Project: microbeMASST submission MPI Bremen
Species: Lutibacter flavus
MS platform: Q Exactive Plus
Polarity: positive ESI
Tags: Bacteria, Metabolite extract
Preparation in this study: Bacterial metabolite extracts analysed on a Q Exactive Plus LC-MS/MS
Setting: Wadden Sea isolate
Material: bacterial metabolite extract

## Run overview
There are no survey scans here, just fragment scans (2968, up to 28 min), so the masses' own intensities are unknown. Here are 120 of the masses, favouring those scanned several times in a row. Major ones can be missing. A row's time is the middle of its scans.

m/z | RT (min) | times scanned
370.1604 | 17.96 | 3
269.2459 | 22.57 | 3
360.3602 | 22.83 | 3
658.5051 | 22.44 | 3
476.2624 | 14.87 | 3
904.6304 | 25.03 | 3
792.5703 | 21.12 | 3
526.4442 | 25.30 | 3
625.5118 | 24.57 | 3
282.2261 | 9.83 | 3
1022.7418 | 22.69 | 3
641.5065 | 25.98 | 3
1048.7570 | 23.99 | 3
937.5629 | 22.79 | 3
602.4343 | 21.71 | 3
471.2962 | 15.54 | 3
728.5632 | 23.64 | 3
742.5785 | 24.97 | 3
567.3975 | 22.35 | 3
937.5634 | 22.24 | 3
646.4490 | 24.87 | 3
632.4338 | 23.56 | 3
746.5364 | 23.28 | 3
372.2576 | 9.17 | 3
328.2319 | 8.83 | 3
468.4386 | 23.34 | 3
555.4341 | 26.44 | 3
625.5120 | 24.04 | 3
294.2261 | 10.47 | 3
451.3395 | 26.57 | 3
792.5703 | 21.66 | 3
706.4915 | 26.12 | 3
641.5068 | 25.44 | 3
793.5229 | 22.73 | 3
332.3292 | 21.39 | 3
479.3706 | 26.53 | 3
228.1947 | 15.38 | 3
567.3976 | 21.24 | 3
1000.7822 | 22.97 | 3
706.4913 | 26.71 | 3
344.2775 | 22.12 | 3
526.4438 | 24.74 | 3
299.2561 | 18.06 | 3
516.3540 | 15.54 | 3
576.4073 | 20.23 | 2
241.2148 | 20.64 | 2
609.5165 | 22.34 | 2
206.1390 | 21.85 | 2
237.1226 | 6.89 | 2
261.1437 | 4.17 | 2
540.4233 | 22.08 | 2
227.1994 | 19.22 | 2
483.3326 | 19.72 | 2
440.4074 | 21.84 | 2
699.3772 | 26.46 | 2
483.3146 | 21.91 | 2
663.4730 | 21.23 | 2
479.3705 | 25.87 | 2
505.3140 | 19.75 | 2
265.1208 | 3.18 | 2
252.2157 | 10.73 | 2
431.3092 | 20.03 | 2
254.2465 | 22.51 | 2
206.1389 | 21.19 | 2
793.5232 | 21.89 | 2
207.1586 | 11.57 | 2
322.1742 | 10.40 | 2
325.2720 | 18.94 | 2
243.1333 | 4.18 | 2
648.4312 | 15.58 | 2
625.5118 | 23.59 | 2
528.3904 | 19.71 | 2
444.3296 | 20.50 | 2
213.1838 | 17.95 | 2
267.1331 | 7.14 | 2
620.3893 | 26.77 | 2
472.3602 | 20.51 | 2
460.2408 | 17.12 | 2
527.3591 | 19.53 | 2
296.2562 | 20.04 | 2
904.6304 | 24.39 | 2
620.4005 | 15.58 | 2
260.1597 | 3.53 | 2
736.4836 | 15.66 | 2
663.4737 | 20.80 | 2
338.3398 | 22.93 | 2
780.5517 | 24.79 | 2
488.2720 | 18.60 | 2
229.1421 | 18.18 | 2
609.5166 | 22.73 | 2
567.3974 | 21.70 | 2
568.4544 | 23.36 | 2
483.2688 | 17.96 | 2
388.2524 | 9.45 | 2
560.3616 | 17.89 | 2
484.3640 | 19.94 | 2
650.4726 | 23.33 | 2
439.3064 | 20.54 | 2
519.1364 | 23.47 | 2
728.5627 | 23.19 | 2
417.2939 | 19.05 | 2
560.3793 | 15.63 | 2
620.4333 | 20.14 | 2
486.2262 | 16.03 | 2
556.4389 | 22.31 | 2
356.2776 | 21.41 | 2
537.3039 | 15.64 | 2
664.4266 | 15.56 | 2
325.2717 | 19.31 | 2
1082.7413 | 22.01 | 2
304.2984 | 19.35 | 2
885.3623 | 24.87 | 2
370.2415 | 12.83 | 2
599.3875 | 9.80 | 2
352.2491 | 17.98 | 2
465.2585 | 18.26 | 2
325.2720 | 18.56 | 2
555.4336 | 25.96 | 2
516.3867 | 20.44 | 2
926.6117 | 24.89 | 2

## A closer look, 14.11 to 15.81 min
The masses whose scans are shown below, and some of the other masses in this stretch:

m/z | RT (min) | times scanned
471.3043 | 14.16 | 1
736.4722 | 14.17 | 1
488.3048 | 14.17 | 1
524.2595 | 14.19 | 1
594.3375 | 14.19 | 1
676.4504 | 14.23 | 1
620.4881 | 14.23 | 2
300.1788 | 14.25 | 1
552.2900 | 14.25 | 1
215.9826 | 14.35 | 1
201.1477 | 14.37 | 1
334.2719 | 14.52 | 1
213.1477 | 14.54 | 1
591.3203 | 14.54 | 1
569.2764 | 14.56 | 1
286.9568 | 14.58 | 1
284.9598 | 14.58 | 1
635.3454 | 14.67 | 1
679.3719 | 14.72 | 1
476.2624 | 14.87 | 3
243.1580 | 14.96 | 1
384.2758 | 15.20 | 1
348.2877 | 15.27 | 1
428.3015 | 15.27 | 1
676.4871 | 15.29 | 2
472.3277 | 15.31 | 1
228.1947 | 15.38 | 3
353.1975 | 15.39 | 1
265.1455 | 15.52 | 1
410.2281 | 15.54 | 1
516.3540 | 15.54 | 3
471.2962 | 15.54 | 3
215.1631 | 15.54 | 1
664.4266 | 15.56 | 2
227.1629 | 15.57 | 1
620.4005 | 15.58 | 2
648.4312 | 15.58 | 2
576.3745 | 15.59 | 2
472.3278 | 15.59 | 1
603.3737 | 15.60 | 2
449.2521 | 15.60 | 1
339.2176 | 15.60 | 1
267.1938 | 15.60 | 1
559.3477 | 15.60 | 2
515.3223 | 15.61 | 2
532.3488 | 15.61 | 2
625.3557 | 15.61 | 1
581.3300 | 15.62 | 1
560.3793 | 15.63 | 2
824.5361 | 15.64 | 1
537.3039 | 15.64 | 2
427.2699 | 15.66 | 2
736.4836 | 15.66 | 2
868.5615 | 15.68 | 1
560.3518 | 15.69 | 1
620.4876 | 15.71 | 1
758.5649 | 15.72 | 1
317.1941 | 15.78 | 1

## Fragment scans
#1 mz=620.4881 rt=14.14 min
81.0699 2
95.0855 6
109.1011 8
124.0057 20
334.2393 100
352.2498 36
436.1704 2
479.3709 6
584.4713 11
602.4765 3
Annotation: [M+H]+ of C34H69NO6S; a weak lead is Sulfobacin A, CC(C)CCCCCCCCCCCC(O)CC(=O)NC(CS(=O)(=O)O)C(O)CCCCCCCCCCCC(C)C or something close to it. Estimated probability 0.54. Class: Fatty Acyls.

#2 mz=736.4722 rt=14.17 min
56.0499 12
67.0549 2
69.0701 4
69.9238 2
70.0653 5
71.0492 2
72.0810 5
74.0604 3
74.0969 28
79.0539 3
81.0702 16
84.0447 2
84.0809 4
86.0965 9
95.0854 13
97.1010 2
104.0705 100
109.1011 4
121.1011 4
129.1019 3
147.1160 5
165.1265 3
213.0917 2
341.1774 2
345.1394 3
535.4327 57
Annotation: Low-mass fragments fit 104.0705 C4H10NO2+, 95.0854 C7H11+, 81.0702 C6H9+, 74.0969 C4H12N+, 56.0499 C3H6N+. No formula scored well. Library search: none.

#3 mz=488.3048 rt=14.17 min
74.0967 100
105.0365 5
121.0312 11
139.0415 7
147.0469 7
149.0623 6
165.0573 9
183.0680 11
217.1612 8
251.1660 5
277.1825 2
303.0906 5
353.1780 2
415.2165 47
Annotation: Low-mass fragments fit 74.0967 C4H12N+. Candidate ion formulas, none certain: C21H46NO11+ 0.25. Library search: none.

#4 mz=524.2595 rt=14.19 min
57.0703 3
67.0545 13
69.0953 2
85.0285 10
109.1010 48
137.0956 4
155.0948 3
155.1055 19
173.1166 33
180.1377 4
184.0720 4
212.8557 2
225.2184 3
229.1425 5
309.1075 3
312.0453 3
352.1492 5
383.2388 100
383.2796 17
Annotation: Low-mass fragments fit 109.1010 C8H13+, 85.0285 C4H5O2+, 67.0545 C5H7+. No formula scored well. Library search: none.

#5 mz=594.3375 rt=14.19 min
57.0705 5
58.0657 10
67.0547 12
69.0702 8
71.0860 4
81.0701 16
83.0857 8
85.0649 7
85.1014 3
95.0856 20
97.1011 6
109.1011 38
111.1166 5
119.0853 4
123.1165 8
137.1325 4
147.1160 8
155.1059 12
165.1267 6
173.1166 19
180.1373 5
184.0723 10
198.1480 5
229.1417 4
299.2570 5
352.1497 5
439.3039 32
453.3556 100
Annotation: Low-mass fragments fit 109.1011 C8H13+, 95.0856 C7H11+, 81.0701 C6H9+, 67.0547 C5H7+, 58.0657 C3H8N+. Candidate ion formulas, none certain: C28H53NO10P+ 0.70; C33H49NNaO7+ 0.16. If right, neutral C28H52NO10P, [M+H]+. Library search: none.

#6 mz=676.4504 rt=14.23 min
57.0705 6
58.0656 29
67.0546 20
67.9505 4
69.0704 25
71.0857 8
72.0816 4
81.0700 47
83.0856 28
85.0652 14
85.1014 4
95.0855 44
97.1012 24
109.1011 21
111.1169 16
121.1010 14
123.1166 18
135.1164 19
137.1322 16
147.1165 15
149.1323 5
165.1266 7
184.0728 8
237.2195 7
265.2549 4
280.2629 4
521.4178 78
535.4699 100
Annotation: Candidate ion formulas, none certain: C35H67NO9P+ 0.60. Assuming C35H67NO9P+: assigned ions: 535.4699 C34H63O4+, 521.4178 C32H57O5+, 81.0700 C6H9+. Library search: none.

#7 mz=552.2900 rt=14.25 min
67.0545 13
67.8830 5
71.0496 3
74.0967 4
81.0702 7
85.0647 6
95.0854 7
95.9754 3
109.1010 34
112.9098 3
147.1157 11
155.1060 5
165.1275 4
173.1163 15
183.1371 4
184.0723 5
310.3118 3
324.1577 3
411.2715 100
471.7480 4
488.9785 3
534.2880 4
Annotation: Fragments: 173.1163 C9H17O3+, 147.1157 C11H15+, 109.1010 C8H13+, 67.0545 C5H7+. Best ion formula, uncertain: C25H47NO10P+.

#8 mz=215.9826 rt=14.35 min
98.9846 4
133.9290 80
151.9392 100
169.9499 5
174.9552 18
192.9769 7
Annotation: Reads as inorganic or metal-containing ion. Estimated probability 0.80.

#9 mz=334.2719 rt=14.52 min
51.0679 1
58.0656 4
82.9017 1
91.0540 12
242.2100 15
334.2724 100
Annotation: Ion C21H36NO2+, likely [M]+ of C21H36NO2; structure open. Estimated probability 0.98. Class: Benzene and substituted derivatives.
Candidates for C21H36NO2 [M]+, with the chance of each: C[N+](C)(CCCCCCCCCCCC(=O)O)Cc1ccccc1 (in silico): 0.20 | not listed: 0.80

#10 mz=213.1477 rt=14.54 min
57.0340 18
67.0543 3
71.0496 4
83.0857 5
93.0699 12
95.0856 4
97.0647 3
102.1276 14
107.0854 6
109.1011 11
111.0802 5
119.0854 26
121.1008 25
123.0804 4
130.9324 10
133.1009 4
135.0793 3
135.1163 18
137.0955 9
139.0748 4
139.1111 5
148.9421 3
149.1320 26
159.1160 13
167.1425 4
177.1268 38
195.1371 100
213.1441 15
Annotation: Neutral losses: H2O to 195.1371, 2 H2O to 177.1268, 3 H2O to 159.1160, CH2O2 + H2O to 149.1320. Fragments: 195.1371 C12H19O2+, 177.1268 C12H17O+, 149.1320 C11H17+, 119.0854 C9H11+. Ion C12H21O3+, likely [M+H]+ of C12H20O3; structure open. Estimated probability 0.83.

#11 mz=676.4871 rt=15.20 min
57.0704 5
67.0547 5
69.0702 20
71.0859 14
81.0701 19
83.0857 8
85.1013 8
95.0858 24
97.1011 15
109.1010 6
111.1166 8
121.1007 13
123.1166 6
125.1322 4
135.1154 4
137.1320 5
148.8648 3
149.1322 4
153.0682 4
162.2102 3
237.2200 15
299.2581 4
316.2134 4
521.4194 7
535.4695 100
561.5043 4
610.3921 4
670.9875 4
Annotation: Fragments: 535.4695 C34H63O4+, 95.0858 C7H11+. PE 31:1, C36H70NO8P, [M+H]+; phosphatidylethanolamine by its class-specific fragments. Only the total of carbons and double bonds is known.

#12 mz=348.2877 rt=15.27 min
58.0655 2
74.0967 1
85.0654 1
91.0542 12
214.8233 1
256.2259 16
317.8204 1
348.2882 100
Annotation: Fragment formulas: 256.2259 C15H30NO2+, 91.0542 C7H7+, 74.0967 C4H12N+, 58.0655 C3H8N+. Composition C22H38NO2+; not identified further. Estimated probability 1.00. Class: Benzene and substituted derivatives.

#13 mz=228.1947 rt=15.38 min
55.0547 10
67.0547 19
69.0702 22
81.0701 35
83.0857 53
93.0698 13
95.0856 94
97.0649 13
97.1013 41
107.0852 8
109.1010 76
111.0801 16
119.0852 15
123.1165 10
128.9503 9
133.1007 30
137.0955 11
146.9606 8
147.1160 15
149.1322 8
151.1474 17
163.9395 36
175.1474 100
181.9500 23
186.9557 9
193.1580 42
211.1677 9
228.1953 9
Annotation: Composition C13H26NO2+; not identified further. Estimated probability 1.00. Class: Fatty Acyls.

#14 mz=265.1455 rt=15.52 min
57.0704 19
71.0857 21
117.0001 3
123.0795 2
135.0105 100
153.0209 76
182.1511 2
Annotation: Peaks explained: 153.0209 C4H9O4S+, 135.0105 C4H7O3S+, 71.0857 C5H11+. Ion C12H25O4S+, likely [M+H]+ of C12H24O4S; structure open. Estimated probability 0.97.

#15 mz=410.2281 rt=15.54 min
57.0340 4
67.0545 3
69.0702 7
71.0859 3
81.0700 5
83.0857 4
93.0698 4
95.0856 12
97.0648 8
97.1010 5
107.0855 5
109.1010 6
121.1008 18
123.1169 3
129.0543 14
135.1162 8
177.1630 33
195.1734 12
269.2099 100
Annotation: lysophosphatidylethanolamine; LPE 13:1; C18H36NO7P; [M+H]+.

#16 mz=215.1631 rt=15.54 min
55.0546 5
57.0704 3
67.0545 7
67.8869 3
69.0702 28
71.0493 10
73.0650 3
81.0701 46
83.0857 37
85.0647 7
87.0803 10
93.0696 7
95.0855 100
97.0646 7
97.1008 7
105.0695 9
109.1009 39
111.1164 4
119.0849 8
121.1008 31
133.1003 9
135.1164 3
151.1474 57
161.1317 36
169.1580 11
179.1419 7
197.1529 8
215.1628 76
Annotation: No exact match. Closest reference: Dodecanedioic acid, O=C(O)CCCCCCCCCCC(=O)O ([M+H-H2O]+ 213.1485), shifted by +2.0157 (+H2). That gives C12H23O3+. Likely change: two more hydrogens (a reduced form). The link is tentative.

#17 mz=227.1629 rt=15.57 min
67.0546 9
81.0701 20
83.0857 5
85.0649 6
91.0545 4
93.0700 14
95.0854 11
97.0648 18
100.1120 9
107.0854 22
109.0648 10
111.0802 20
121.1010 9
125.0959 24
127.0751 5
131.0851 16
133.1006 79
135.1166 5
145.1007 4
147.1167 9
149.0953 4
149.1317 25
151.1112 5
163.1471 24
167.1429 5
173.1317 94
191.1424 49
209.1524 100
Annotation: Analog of 7-methylidene-10-oxo-4-propan-2-ylundec-5-enoic acid (C=C(C=CC(CCC(=O)O)C(C)C)CCC(C)=O); mass difference -26.0157, -C2H2. Formula C13H22O3, [M+H]+. The link is tentative.

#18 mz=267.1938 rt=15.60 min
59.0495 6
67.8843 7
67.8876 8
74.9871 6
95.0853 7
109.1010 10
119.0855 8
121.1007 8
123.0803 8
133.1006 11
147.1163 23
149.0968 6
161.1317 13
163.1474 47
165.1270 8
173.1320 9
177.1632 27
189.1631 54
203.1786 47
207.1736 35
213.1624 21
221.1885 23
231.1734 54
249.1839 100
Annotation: Composition C16H27O3+; not identified further. Estimated probability 1.00.

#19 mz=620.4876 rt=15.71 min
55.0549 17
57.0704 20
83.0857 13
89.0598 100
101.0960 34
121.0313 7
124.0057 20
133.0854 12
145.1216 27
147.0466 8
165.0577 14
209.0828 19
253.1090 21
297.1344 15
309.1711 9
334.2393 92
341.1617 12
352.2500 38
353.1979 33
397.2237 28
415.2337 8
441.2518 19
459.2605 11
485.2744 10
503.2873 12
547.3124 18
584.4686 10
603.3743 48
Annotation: Ion C34H70NO6S+, likely [M+H]+ of C34H69NO6S; structure open. Estimated probability 0.88. Class: Fatty Acyls. A better scan would help confirm this.
Candidates for C34H69NO6S [M+H]+, with the chance of each: Sulfobacin A, CC(C)CCCCCCCCCCCC(O)CC(=O)NC(CS(=O)(=O)O)C(O)CCCCCCCCCCCC(C)C: 0.44 | CCCCCCCCCCCCCCCC(O)C(=O)NC(CS(=O)(=O)O)C(O)CCCCCCCCCCCCCC: 0.07 | not listed: 0.49

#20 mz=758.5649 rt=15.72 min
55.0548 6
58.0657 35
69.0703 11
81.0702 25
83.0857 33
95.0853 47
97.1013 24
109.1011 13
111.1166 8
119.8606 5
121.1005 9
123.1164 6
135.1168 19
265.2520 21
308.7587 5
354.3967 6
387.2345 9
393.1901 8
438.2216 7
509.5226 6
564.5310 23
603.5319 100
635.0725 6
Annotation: Peaks explained: 603.5319 C39H71O4+, 95.0853 C7H11+, 83.0857 C6H11+, 58.0657 C3H8N+. Ion C42H81NO8P+, likely [M+H]+ of C42H80NO8P; structure open. Estimated probability 0.93. Class: Glycerophospholipids.

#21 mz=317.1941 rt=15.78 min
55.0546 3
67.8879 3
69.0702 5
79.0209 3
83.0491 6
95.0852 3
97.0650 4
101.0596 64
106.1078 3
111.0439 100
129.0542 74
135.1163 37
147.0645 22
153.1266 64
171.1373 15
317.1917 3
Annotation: Ion C16H29O6+, likely [M+H]+ of C16H28O6; structure open. Estimated probability 0.95.

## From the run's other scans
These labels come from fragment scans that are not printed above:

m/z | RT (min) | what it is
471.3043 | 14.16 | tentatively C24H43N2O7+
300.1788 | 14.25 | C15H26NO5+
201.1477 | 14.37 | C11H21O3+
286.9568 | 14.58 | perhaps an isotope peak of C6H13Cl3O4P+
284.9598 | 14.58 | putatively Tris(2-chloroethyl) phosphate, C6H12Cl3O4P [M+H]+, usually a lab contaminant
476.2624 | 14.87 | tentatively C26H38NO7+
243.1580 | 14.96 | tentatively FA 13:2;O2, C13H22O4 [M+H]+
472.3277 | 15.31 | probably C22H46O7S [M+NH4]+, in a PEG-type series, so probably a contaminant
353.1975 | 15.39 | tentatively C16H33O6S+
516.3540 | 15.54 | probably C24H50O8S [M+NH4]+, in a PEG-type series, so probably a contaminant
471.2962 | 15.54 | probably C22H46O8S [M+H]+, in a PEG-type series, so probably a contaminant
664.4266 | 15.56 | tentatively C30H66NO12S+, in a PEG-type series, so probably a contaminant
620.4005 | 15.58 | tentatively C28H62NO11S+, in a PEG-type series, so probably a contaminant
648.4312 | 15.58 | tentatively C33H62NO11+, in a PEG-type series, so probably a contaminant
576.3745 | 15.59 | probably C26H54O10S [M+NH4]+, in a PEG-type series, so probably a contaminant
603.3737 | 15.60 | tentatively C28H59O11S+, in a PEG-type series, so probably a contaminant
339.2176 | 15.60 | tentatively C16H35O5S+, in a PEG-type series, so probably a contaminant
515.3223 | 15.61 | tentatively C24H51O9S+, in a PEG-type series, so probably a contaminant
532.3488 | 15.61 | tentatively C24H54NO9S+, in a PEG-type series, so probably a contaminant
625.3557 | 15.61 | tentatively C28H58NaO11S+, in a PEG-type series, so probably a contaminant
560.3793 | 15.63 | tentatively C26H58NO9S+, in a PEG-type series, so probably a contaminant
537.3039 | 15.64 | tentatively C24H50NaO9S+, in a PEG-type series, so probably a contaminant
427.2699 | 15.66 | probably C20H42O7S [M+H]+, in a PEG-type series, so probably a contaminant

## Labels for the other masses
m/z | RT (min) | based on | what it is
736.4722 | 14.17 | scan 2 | unlabelled
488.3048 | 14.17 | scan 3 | unlabelled
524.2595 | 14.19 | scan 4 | unlabelled
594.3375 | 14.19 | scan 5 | unlabelled
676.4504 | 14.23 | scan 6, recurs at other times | unlabelled (perhaps background, or a peak's tail)
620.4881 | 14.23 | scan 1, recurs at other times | tentatively Sulfobacin A or an isomer, C34H69NO6S [M+H]+ (perhaps background, or a peak's tail)
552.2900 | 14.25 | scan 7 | tentatively C25H47NO10P+
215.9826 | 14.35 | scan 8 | probably an inorganic or metal-containing ion
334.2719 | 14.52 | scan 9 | probably C21H36NO2 [M]+
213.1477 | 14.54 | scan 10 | probably C12H20O3 [M+H]+
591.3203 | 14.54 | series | probably a PEG-type polymer or detergent, one of a series with steps of C2H4O
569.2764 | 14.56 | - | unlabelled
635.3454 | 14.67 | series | probably a PEG-type polymer or detergent, one of a series with steps of C2H4O
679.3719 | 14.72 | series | probably a PEG-type polymer or detergent, one of a series with steps of C2H4O
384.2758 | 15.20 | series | probably a PEG-type polymer or detergent, one of a series with steps of C2H4O
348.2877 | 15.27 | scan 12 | C22H38NO2+
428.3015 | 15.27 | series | probably a PEG-type polymer or detergent, one of a series with steps of C2H4O
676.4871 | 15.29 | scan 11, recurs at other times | PE 31:1, C36H70NO8P [M+H]+ (perhaps background, or a peak's tail)
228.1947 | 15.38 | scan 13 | C13H26NO2+
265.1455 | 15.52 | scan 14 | probably C12H24O4S [M+H]+
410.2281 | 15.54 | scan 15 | LPE 13:1, C18H36NO7P [M+H]+
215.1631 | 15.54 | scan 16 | C12H23O3+
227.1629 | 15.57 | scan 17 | probably C13H22O3 [M+H]+
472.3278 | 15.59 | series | probably a PEG-type polymer or detergent, one of a series with steps of C2H4O
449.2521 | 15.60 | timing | probably [M+Na]+ of the molecule that gives 427.2699 (C20H42O7S), in a PEG-type series, so probably a contaminant
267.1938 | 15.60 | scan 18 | C16H27O3+
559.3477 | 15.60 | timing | probably [M+H]+ of the molecule that gives 576.3745 (C26H54O10S), in a PEG-type series, so probably a contaminant
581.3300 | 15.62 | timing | probably [M+Na]+ of the molecule that gives 576.3745 (C26H54O10S), in a PEG-type series, so probably a contaminant
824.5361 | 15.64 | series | probably a PEG-type polymer or detergent, one of a series with steps of C2H4O
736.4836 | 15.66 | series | probably a PEG-type polymer or detergent, one of a series with steps of C2H4O
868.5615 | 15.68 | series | probably a PEG-type polymer or detergent, one of a series with steps of C2H4O
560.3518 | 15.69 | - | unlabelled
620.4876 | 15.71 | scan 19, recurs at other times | probably C34H69NO6S [M+H]+ (perhaps background, or a peak's tail)
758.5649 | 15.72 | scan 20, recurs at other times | probably C42H80NO8P [M+H]+ (perhaps background, or a peak's tail)
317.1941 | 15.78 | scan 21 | probably C16H28O6 [M+H]+

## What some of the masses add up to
- At 15.59 min, 3 masses probably come from one molecule, C26H54O10S, in a PEG-type series, so probably a contaminant: 576.3745 [M+NH4]+, 559.3477 [M+H]+ and 581.3300 [M+Na]+.
- At 15.66 min, 2 masses probably come from one molecule, C20H42O7S, in a PEG-type series, so probably a contaminant: 427.2699 [M+H]+ and 449.2521 [M+Na]+.